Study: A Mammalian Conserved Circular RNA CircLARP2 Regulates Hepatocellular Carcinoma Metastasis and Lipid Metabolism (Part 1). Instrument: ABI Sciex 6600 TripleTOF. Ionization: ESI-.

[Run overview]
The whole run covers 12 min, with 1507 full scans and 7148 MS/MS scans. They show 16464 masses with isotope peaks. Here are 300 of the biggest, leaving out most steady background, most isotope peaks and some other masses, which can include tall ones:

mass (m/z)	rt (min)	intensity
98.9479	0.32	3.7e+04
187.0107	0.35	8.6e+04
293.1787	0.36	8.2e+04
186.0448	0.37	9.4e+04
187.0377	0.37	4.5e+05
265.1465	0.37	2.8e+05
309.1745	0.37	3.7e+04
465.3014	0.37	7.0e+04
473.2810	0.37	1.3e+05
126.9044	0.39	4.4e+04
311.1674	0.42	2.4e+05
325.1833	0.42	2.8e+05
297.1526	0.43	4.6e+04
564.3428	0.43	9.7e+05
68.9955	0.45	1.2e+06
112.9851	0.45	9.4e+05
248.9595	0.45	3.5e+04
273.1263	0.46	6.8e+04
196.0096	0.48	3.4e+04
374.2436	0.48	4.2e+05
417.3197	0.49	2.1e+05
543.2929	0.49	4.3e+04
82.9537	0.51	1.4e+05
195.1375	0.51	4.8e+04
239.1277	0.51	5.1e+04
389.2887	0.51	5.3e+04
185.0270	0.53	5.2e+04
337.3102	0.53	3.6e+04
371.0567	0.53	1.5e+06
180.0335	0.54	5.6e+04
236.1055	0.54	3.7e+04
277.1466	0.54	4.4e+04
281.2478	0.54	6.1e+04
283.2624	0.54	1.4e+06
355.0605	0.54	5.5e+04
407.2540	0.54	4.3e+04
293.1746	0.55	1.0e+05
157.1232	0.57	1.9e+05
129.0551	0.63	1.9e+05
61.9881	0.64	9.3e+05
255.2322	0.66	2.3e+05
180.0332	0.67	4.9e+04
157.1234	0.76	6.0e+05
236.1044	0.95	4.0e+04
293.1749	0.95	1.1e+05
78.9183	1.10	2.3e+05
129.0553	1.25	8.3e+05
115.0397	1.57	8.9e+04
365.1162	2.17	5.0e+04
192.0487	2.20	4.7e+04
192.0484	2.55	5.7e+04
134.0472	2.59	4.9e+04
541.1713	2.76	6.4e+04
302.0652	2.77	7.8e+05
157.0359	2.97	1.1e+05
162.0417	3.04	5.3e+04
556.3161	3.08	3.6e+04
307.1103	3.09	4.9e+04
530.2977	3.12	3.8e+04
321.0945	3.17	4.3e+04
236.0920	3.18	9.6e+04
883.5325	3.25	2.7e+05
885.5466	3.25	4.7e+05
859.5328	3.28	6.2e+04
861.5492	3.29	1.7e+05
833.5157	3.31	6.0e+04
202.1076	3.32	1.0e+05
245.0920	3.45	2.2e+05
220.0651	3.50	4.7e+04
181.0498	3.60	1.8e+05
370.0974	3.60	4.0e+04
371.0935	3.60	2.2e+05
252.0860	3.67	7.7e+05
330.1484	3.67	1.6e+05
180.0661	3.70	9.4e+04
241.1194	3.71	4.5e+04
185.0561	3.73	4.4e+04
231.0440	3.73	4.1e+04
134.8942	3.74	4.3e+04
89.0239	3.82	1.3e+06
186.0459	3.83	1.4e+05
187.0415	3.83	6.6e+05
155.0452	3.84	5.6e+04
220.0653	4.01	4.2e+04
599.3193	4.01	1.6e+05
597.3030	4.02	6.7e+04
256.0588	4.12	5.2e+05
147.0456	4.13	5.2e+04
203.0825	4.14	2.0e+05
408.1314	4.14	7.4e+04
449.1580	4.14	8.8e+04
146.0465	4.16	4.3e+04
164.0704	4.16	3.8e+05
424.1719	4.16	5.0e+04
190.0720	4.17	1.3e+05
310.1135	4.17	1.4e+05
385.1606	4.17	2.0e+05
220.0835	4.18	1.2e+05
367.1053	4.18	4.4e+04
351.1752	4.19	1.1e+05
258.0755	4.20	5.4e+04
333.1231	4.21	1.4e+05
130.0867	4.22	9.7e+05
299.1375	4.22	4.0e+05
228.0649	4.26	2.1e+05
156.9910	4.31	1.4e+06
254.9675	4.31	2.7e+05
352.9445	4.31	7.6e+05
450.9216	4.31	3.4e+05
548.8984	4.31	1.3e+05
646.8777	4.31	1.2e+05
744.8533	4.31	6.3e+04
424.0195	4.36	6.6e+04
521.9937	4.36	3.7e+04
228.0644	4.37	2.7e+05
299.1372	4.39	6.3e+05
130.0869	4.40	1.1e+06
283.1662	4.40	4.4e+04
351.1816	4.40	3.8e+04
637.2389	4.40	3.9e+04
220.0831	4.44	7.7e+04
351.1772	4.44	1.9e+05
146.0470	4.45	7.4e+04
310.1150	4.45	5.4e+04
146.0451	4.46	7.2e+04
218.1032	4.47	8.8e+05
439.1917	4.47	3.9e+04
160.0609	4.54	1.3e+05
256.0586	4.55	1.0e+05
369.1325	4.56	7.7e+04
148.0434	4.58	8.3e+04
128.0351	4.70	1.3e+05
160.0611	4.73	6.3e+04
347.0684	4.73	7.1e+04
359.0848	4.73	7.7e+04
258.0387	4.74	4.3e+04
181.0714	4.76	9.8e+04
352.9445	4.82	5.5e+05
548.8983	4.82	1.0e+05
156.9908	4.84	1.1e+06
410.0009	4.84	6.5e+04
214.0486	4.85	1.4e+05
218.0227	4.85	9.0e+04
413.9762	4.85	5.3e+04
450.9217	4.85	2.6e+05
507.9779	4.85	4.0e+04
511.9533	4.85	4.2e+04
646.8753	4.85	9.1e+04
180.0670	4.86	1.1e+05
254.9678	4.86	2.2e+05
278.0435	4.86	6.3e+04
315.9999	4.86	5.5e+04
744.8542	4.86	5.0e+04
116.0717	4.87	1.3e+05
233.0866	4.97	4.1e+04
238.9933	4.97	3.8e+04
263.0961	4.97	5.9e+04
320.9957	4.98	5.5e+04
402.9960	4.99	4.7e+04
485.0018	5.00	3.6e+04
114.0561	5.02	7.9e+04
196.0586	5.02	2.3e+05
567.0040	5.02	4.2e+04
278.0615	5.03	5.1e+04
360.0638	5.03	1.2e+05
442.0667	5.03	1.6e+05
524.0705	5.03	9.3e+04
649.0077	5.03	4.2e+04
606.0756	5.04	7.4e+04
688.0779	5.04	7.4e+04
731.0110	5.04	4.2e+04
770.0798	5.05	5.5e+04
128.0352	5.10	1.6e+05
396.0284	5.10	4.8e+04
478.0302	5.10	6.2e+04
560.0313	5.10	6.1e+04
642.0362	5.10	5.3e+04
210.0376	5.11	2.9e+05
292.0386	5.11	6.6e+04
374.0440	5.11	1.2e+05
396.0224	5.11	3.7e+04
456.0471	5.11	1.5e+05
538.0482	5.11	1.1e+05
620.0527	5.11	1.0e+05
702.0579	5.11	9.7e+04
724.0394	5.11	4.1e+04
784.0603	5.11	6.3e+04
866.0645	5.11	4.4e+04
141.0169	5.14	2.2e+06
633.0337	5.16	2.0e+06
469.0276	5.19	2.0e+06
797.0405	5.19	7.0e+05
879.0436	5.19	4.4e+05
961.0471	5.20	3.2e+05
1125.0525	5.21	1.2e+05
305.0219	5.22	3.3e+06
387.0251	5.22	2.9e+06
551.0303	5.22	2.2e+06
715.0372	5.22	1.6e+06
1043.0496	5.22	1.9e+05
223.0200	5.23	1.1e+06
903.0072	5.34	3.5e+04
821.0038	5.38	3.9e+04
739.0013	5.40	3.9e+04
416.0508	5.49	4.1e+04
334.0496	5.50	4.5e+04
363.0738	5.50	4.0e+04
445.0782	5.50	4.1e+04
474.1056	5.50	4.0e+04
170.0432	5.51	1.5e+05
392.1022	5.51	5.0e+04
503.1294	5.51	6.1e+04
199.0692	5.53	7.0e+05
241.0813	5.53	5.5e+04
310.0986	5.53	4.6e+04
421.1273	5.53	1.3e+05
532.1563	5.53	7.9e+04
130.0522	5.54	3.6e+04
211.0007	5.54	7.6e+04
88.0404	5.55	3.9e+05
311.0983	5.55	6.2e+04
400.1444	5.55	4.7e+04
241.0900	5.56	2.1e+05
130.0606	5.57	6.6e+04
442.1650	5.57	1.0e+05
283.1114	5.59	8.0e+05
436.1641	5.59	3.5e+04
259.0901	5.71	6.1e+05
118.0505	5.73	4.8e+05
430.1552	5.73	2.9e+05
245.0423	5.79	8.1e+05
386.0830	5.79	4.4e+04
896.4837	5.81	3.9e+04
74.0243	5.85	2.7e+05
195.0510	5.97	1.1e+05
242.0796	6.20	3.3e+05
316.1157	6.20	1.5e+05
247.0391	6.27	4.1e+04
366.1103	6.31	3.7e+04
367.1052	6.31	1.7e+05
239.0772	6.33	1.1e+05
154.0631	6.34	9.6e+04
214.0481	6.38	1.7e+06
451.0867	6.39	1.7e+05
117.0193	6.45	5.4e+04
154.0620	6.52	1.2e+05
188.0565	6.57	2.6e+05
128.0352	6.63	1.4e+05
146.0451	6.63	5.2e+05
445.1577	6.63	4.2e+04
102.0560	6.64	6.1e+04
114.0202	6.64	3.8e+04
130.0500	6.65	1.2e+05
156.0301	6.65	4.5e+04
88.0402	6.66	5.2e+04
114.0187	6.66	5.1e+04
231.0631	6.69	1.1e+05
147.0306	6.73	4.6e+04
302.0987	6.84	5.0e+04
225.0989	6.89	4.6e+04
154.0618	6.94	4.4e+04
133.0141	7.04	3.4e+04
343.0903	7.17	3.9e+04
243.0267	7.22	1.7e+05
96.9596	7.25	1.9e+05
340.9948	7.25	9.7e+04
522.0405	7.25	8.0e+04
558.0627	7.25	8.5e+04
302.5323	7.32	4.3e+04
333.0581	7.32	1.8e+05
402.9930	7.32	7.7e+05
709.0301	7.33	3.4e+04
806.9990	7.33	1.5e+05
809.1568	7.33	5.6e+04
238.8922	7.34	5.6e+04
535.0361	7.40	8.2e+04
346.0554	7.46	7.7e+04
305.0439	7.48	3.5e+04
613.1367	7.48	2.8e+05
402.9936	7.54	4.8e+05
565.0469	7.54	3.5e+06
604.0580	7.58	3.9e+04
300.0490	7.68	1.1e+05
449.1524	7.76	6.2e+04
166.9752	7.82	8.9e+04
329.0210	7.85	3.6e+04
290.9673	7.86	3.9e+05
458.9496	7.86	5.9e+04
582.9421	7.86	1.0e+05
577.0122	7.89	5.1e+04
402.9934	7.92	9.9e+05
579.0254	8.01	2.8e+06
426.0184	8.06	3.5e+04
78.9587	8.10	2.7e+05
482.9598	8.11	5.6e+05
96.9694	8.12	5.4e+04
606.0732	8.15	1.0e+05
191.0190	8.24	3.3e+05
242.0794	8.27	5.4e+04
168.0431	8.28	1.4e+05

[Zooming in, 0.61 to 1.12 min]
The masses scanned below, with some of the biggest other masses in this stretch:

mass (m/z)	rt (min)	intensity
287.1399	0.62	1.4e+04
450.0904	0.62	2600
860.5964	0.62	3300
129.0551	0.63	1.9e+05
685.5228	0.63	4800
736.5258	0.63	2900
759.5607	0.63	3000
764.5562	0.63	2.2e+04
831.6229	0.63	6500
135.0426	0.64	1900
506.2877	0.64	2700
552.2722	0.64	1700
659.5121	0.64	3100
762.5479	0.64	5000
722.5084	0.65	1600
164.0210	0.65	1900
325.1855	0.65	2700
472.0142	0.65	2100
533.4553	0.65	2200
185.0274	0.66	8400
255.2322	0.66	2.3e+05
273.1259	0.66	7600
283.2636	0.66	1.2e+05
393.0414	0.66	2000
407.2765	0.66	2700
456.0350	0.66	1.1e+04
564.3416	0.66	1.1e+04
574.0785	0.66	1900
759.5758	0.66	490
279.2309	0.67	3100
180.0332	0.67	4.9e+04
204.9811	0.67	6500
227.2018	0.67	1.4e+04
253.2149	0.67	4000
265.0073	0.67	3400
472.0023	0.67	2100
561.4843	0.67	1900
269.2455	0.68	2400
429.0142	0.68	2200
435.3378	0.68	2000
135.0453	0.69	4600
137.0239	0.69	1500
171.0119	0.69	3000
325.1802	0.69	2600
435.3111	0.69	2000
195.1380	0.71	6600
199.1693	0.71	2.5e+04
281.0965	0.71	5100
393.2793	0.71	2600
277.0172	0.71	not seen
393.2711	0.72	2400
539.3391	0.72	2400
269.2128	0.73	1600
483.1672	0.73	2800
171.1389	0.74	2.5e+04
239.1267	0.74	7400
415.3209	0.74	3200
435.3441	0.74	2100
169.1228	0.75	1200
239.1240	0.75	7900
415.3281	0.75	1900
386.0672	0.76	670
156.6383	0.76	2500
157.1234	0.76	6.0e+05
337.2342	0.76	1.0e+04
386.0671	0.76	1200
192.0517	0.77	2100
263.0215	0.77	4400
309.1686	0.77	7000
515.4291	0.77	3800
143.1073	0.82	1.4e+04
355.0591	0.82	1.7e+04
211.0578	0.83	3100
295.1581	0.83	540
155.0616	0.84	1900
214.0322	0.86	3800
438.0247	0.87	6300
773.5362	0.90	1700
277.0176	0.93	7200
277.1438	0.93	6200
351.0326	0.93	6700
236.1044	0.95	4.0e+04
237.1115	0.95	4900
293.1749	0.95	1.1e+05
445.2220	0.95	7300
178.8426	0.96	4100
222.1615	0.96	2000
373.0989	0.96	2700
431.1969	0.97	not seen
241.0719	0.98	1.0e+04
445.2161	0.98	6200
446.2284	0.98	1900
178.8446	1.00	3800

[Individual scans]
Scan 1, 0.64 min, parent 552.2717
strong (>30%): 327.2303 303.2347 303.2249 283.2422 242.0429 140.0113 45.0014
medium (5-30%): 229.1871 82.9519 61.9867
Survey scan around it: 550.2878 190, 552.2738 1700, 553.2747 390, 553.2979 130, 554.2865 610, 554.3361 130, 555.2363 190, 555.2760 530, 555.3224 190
Candidate ion formulas, none certain: C31H39FN3O3S- 0.21.

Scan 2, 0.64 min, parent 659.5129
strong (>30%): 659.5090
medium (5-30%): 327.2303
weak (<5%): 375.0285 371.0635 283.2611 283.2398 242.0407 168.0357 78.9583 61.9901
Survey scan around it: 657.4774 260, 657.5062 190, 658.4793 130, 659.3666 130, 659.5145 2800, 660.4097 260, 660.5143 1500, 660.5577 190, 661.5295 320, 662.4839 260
Ion formula probably C36H72N2O6P-. A better scan would help confirm this. Estimated probability 0.77.
Assigned peaks:
- 659.5090 C36H72N2O6P- precursor
- 283.2611 C18H35O2-
- 78.9583 O3P-

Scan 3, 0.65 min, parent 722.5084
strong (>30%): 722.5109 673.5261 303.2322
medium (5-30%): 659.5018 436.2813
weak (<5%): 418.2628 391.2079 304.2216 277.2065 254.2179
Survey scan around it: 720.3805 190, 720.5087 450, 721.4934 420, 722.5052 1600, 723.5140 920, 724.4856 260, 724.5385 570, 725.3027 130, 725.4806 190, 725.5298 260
C41H73NO7P-; most likely C41H74NO7P as [M-H]-. No structure assigned. A better scan would help confirm this. Estimated probability 0.91.
Assigned peaks:
- 722.5109 C41H73NO7P- precursor
- 436.2813 C21H43NO6P-
- 303.2322 C20H31O2-

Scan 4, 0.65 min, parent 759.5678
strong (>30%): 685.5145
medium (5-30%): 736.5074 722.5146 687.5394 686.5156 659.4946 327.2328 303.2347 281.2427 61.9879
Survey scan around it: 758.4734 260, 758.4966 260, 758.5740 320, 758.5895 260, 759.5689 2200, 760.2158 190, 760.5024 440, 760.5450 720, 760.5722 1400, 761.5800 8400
Ion formula probably C41H80N2O8P-. Estimated probability 0.79.
Assigned peaks:
- 303.2347 C20H31O2-

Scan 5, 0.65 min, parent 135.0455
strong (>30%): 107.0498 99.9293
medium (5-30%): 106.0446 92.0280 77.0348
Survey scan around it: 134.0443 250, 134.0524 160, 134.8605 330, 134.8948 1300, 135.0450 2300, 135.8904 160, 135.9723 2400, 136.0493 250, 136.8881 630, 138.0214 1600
C8H7O2-; most likely C8H8O2 as [M-H]-. No structure assigned. Much of the strong signal is not assigned to this ion.

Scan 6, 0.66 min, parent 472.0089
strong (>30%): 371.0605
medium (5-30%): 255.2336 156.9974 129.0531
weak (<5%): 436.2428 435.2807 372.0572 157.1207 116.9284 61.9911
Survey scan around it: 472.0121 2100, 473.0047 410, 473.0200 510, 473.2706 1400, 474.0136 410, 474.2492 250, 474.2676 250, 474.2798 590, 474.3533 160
Ion formula probably C11H16N5O10P2S-.

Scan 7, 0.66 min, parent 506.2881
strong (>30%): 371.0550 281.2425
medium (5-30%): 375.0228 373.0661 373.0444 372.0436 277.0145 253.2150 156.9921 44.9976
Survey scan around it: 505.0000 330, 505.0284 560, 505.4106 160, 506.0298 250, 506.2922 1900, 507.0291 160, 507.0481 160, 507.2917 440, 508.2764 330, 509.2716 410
The ion is C24H45NO8P-. A better scan would help confirm this. Much of the strong signal is not assigned to this ion.

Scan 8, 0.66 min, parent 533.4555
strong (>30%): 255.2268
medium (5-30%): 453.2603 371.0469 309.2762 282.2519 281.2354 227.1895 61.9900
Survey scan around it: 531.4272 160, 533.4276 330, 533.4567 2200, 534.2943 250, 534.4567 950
Ion formula probably C34H61O4-. A better scan would help confirm this. Much of the strong signal is not assigned to this ion.

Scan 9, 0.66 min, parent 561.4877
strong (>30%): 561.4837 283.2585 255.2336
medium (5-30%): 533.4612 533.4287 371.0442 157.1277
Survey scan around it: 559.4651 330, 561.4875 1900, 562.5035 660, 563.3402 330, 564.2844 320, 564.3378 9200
Ion formula probably C36H65O4-. A better scan would help confirm this. Estimated probability 0.86.
Assigned peaks:
- 561.4837 C36H65O4- precursor
- 533.4612 C34H61O4- (C2H4 lost)
- 255.2336 C16H31O2-

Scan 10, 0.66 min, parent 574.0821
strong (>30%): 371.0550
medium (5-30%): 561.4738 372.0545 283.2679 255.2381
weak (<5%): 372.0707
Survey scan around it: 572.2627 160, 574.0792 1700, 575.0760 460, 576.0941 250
Candidate ion formulas, none certain: C25H20NO15- 0.13.

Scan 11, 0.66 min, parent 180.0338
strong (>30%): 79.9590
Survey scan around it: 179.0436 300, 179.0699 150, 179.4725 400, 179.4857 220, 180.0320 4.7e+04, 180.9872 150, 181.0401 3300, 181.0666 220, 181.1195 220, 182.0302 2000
Ion formula probably C5H10NO4S-. Estimated probability 0.54.
Possible structures for C5H11NO4S [M-H]- (probability):
- 36% Acamprosate, CC(=O)NCCCS(=O)(=O)O
- 64% other

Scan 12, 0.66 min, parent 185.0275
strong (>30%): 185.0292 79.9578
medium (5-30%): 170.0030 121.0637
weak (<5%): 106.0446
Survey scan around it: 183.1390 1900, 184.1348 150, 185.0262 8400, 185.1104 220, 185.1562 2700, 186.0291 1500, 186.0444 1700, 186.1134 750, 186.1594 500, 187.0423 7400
C8H9O3S-; most likely C8H10O3S as [M-H]-. No structure assigned. Estimated probability 0.84. Likely class: Benzene and substituted derivatives. A better scan would help confirm this.
Possible structures for C8H10O3S [M-H]- (probability):
- 31% 2-ethylbenzenesulfonic acid, CCc1ccccc1S(=O)(=O)O
- 11% 4-ethylphenylsulfonic acid, CCc1ccc(S(=O)(=O)O)cc1
- 58% other

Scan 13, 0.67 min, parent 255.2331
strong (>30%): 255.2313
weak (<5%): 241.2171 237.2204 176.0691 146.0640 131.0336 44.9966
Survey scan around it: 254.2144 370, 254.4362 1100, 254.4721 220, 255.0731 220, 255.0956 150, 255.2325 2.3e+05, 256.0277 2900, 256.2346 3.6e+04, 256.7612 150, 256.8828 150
Ion formula probably C16H31O2-. May be an in-source fragment. Estimated probability 0.51.
Assigned peaks:
- 255.2313 C16H31O2- precursor
- 241.2171 C15H29O2- (CH2 lost)
- 237.2204 C16H29O- (H2O lost)
- 44.9966 CHO2-

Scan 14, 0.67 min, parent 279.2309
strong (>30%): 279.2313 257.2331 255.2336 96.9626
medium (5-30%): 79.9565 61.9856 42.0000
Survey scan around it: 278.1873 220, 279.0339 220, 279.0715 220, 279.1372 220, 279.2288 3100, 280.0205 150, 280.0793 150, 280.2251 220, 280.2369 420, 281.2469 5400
Ion formula probably C18H31O2-. A better scan would help confirm this.

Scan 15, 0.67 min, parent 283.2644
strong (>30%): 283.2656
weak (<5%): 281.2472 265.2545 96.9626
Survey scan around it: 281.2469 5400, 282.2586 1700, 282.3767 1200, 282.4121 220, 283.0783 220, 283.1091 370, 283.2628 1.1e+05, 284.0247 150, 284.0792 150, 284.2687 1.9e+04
C18H35O2-; most likely C18H36O2 as [M-H]-. No structure assigned.

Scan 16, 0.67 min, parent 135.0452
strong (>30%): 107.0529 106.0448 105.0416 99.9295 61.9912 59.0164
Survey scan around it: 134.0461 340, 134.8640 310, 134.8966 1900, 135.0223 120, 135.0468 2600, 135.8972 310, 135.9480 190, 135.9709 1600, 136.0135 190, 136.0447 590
Ion formula probably C8H7O2-. Much of the strong signal is not assigned to this ion.

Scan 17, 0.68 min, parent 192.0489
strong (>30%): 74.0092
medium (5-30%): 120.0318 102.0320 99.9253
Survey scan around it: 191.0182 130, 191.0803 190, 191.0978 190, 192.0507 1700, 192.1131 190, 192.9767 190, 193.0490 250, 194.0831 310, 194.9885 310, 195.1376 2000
The ion is C10H10NOS-. A better scan would help confirm this. Much of the strong signal is not assigned to this ion.

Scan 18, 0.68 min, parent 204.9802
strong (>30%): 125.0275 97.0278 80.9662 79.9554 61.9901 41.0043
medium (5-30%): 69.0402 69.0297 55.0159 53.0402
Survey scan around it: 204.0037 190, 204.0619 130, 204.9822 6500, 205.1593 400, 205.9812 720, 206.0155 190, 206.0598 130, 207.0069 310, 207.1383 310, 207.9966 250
Fragments with one fitting formula: 53.0402 C4H5-, 41.0043 C2HO-.

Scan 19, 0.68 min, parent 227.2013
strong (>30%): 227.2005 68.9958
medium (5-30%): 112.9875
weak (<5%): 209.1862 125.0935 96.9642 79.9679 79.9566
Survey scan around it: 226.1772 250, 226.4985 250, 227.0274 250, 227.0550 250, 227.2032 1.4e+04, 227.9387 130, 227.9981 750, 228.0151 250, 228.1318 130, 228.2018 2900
Ion formula probably C14H27O2-. A better scan would help confirm this. Much of the strong signal is not assigned to this ion.

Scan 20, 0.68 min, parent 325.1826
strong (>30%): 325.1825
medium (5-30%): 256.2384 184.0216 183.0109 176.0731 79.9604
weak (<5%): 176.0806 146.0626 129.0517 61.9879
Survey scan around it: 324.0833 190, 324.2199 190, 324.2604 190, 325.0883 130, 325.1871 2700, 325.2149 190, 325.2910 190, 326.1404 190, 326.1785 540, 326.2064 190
Ion formula probably C18H29O3S-.

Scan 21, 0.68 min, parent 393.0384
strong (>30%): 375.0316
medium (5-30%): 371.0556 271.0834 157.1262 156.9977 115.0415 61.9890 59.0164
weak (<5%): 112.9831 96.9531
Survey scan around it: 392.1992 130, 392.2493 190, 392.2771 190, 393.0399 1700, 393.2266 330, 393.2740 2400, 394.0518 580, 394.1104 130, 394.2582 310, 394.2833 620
C19H14NaO6S-; most likely C19H16O6S as [M+Na-2H]-. No structure assigned. Another ion of the same compound would help confirm this. Estimated probability 0.87. The spectrum may be mixed.
Assigned peaks:
- 375.0316 C19H12NaO5S- (H2O lost)
- 156.9977 C6H5O3S-
- 115.0415 C5H7O3-

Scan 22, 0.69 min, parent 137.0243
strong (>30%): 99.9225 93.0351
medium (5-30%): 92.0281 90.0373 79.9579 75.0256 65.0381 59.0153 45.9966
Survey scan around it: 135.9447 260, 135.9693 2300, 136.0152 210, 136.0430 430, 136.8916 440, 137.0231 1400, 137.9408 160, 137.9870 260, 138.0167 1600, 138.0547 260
C7H5O3-; most likely C7H6O3 as [M-H]-. No structure assigned. Estimated probability 0.92.
Assigned peaks:
- 93.0351 C6H5O- (CO2 lost)
- 65.0381 C5H5- (C2O3 lost)

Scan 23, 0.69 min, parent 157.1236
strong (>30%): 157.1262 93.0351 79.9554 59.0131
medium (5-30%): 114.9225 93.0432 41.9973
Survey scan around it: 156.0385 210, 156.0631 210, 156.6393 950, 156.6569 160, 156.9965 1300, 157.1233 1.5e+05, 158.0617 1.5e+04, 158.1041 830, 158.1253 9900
Ion formula probably C9H17O2-. A better scan would help confirm this. Much of the strong signal is not assigned to this ion.

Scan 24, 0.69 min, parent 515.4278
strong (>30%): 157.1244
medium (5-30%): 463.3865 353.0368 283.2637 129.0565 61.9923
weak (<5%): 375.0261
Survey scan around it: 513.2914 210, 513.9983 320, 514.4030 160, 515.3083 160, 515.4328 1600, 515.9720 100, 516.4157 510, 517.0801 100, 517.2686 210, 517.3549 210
Ion formula probably C30H59O6-. A better scan would help confirm this. Estimated probability 0.76.
Assigned peaks:
- 283.2637 C18H35O2-
- 157.1244 C9H17O2-
- 129.0565 C6H9O3-

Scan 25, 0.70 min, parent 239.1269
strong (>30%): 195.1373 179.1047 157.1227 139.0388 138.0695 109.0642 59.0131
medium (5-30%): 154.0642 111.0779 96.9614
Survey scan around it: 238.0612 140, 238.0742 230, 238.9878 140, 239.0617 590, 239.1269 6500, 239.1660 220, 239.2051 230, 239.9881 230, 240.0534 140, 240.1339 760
Comes out with scan 23, and the two masses fit one molecule, C9H18O2, as [M-H]- there and [M-H+CH3COONa]- here. Without that clue: The ion is C13H19O4-. A better scan would help confirm this. Estimated probability 0.93.
Assigned peaks:
- 195.1373 C12H19O2- (CO2 lost)
- 157.1227 C9H17O2- (C4H2O2 lost)
- 139.0388 C7H7O3-
- 109.0642 C7H9O-
- 59.0131 C2H3O2-

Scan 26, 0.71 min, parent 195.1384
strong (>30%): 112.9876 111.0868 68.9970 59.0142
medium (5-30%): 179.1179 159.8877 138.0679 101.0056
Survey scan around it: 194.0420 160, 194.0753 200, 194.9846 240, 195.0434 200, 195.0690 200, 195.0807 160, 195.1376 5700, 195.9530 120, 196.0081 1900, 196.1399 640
C12H19O2-; most likely C12H20O2 as [M-H]-. No structure assigned. Estimated probability 0.71.
Assigned peaks:
- 68.9970 C3HO2-
- 59.0142 C2H3O2-

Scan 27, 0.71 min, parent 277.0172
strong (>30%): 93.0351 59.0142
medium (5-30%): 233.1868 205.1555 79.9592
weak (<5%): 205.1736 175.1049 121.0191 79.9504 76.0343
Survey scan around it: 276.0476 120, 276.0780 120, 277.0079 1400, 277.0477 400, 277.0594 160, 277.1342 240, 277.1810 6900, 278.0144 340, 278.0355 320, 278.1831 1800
C13H9O5S-; most likely C13H10O5S as [M-H]-. No structure assigned. A better scan would help confirm this. Estimated probability 0.72.
Possible structures for C13H10O5S [M-H]- (probability):
- 33% 2-phenoxycarbonylbenzenesulfonic acid, O=C(Oc1ccccc1)c1ccccc1S(=O)(=O)O
- 6% 4-phenoxycarbonylbenzenesulfonic acid, O=C(Oc1ccccc1)c1ccc(S(=O)(=O)O)cc1
- 61% other
Assigned peaks:
- 93.0351 C6H5O-
- 59.0142 C2H3O2-

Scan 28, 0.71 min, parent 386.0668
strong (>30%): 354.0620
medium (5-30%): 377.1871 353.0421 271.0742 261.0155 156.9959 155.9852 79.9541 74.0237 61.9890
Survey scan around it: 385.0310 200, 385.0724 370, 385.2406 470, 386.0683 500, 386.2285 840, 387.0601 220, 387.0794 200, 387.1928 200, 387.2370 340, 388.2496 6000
Candidate ion formulas, none certain: C15H17FN3O4S2- 0.88. If right, neutral C15H18FN3O4S2, [M-H]-. If C15H17FN3O4S2-: assigned product ions: 354.0620 C14H16N3O4S2-, 74.0237 C2H4NO2-. The spectrum may be mixed.

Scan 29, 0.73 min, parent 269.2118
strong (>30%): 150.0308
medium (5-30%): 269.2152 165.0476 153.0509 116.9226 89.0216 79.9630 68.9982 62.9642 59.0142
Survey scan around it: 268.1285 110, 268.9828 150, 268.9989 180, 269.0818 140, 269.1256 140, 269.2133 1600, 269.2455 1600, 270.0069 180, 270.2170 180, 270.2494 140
Ion formula probably C16H29O3-. A better scan would help confirm this. Much of the strong signal is not assigned to this ion. The spectrum may be mixed.

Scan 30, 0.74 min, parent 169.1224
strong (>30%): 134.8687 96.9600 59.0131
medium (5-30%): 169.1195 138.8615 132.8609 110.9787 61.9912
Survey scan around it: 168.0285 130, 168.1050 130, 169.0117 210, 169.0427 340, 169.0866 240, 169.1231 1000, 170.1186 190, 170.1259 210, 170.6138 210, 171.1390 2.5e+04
Ion formula probably C10H17O2-. A better scan would help confirm this. Much of the strong signal is not assigned to this ion.

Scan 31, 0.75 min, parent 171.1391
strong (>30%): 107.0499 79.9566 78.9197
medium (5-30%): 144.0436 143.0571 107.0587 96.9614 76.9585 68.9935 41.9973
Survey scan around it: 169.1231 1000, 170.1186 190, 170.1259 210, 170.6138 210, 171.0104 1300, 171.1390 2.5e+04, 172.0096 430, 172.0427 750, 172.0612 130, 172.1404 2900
Ion formula probably C10H19O2-. A better scan would help confirm this. Much of the strong signal is not assigned to this ion.

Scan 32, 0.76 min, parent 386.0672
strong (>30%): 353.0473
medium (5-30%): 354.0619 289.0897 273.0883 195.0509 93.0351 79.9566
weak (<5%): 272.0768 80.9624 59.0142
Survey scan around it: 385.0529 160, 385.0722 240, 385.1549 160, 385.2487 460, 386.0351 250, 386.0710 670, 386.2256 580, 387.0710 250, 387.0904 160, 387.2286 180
Candidate ion formulas, none certain: C15H17FN3O4S2- 0.85. If right, neutral C15H18FN3O4S2, [M-H]-. The spectrum may be mixed.

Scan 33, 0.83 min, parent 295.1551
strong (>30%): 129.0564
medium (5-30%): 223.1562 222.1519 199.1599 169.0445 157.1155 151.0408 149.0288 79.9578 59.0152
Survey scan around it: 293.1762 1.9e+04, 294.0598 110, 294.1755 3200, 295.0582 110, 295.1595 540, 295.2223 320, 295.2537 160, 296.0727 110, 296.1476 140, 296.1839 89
Ion formula probably C16H23O5-. Estimated probability 0.80.
Assigned peaks:
- 151.0408 C8H7O3-
- 129.0564 C6H9O3-
- 59.0152 C2H3O2-

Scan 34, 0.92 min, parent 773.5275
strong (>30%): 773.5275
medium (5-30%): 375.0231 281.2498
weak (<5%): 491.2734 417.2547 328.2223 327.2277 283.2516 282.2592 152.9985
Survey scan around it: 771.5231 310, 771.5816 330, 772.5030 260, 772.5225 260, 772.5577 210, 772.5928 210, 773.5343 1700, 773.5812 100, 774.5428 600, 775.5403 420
C42H78O10P-; most likely C42H79O10P as [M-H]-. No structure assigned. Estimated probability 0.85.
Assigned peaks:
- 773.5275 C42H78O10P- precursor
- 491.2734 C24H44O8P-
- 281.2498 C18H33O2-

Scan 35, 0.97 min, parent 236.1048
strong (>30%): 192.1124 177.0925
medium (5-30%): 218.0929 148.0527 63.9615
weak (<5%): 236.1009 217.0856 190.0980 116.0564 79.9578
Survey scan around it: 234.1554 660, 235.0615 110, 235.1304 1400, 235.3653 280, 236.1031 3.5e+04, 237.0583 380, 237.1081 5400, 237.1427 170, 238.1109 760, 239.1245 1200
The ion is best explained as C11H14N3O3-.
Assigned peaks:
- 218.0929 C11H12N3O2- (H2O lost)
- 192.1124 C10H14N3O- (CO2 lost)
- 190.0980 C10H12N3O- (CH2O2 lost)

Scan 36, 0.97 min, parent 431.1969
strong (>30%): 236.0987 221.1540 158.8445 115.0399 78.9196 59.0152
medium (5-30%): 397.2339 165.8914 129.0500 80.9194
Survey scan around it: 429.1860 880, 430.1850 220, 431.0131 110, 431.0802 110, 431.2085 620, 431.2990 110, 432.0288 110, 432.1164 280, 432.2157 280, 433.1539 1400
Fragments with one fitting formula: 59.0152 C2H3O2-.

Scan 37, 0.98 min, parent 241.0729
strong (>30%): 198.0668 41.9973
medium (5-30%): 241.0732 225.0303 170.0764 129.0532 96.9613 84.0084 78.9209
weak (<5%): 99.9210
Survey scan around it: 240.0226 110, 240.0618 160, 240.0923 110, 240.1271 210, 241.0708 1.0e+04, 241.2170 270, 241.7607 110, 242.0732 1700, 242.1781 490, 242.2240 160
The ion is C12H9N4O2-. Estimated probability 1.00. Likely class: Pteridines and derivatives.
Assigned peaks:
- 241.0732 C12H9N4O2- precursor
- 198.0668 C11H8N3O- (HNCO lost)
- 84.0084 C3H2NO2-
- 41.9973 CNO-

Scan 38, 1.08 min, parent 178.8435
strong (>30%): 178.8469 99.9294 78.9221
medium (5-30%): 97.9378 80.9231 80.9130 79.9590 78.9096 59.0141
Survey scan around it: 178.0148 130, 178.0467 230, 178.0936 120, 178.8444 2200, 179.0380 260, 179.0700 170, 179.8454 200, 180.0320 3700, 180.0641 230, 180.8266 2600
Reads as inorganic or metal-containing ion. Estimated probability 0.80.

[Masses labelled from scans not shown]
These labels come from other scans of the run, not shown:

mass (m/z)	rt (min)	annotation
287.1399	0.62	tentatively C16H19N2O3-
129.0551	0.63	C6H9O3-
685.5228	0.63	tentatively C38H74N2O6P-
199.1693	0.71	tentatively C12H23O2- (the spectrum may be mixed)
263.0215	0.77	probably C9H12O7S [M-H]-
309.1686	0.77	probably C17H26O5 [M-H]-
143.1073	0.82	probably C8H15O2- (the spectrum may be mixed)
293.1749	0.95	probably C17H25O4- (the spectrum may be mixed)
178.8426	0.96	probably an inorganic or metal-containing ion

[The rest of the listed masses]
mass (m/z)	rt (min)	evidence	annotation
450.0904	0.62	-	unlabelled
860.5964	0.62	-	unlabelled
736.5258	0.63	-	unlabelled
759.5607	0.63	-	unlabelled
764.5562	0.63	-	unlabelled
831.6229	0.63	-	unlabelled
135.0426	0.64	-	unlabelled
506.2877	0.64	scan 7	probably C24H45NO8P- (the spectrum may be mixed)
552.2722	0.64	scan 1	unlabelled
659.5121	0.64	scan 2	tentatively C36H72N2O6P-
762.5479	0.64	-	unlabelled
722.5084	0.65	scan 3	probably C41H74NO7P [M-H]-
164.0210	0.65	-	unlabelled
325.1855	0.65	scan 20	tentatively C18H29O3S-
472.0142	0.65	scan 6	tentatively C11H16N5O10P2S-
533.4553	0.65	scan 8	tentatively C34H61O4- (the spectrum may be mixed)
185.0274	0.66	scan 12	probably C8H10O3S [M-H]-
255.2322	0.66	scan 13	tentatively C16H31O2-
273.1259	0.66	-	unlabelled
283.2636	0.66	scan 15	probably C18H36O2 [M-H]-
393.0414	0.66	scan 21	probably C19H16O6S [M+Na-2H]- (the spectrum may be mixed)
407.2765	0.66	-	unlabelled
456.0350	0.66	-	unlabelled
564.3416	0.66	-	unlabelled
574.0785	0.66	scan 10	unlabelled
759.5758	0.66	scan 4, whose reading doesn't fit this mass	unlabelled
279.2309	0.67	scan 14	tentatively C18H31O2-
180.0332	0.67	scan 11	tentatively C5H10NO4S-
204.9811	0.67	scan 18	unlabelled
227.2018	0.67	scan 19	tentatively C14H27O2- (the spectrum may be mixed)
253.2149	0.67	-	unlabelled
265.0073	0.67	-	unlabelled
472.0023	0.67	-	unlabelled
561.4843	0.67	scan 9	tentatively C36H65O4-
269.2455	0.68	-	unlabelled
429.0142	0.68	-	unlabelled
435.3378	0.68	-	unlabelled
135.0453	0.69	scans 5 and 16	probably C8H8O2 [M-H]- (the spectrum may be mixed)
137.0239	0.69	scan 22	probably C7H6O3 [M-H]-
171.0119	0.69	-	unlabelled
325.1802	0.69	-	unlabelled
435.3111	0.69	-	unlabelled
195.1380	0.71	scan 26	probably C12H20O2 [M-H]-
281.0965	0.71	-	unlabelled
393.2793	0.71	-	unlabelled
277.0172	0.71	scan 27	probably C13H10O5S [M-H]- (not in the survey scan, so doubtful)
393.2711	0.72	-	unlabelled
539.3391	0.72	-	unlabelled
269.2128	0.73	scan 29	tentatively C16H29O3- (the spectrum may be mixed)
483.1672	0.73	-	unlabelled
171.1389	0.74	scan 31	tentatively C10H19O2- (the spectrum may be mixed)
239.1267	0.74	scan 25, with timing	probably C13H19O4-, though it may just be [M-H+CH3COONa]- of the molecule that gives 157.1234 (tentatively C9H18O2)
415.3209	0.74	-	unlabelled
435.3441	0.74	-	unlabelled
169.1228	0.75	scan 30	tentatively C10H17O2- (the spectrum may be mixed)
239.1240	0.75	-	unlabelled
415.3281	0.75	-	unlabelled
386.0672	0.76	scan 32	unlabelled
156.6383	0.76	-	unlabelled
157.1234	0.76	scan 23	tentatively C9H17O2- (the spectrum may be mixed), which with 337.2342 fits [M-H]- of C9H18O2
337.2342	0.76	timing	probably [2M+Na-2H]- of the molecule that gives 157.1234 (tentatively C9H18O2)
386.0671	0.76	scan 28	unlabelled
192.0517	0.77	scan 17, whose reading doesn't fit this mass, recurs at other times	unlabelled (perhaps background, or a peak's tail)
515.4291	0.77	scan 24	tentatively C30H59O6-
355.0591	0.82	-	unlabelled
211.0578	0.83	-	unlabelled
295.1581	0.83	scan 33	tentatively C16H23O5-
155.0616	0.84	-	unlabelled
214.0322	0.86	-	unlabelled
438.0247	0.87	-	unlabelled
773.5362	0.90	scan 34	probably C42H79O10P [M-H]-
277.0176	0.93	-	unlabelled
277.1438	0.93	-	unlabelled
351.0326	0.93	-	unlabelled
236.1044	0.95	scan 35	C11H14N3O3-
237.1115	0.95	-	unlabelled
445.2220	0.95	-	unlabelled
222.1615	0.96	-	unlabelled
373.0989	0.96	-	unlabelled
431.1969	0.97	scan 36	unlabelled
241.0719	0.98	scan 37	C12H9N4O2-
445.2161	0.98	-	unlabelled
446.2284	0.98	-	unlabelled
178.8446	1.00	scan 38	probably an inorganic or metal-containing ion

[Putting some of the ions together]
- At 0.76 min, 2 masses probably come from one molecule, C9H18O2: 157.1234 [M-H]- and 337.2342 [2M+Na-2H]-.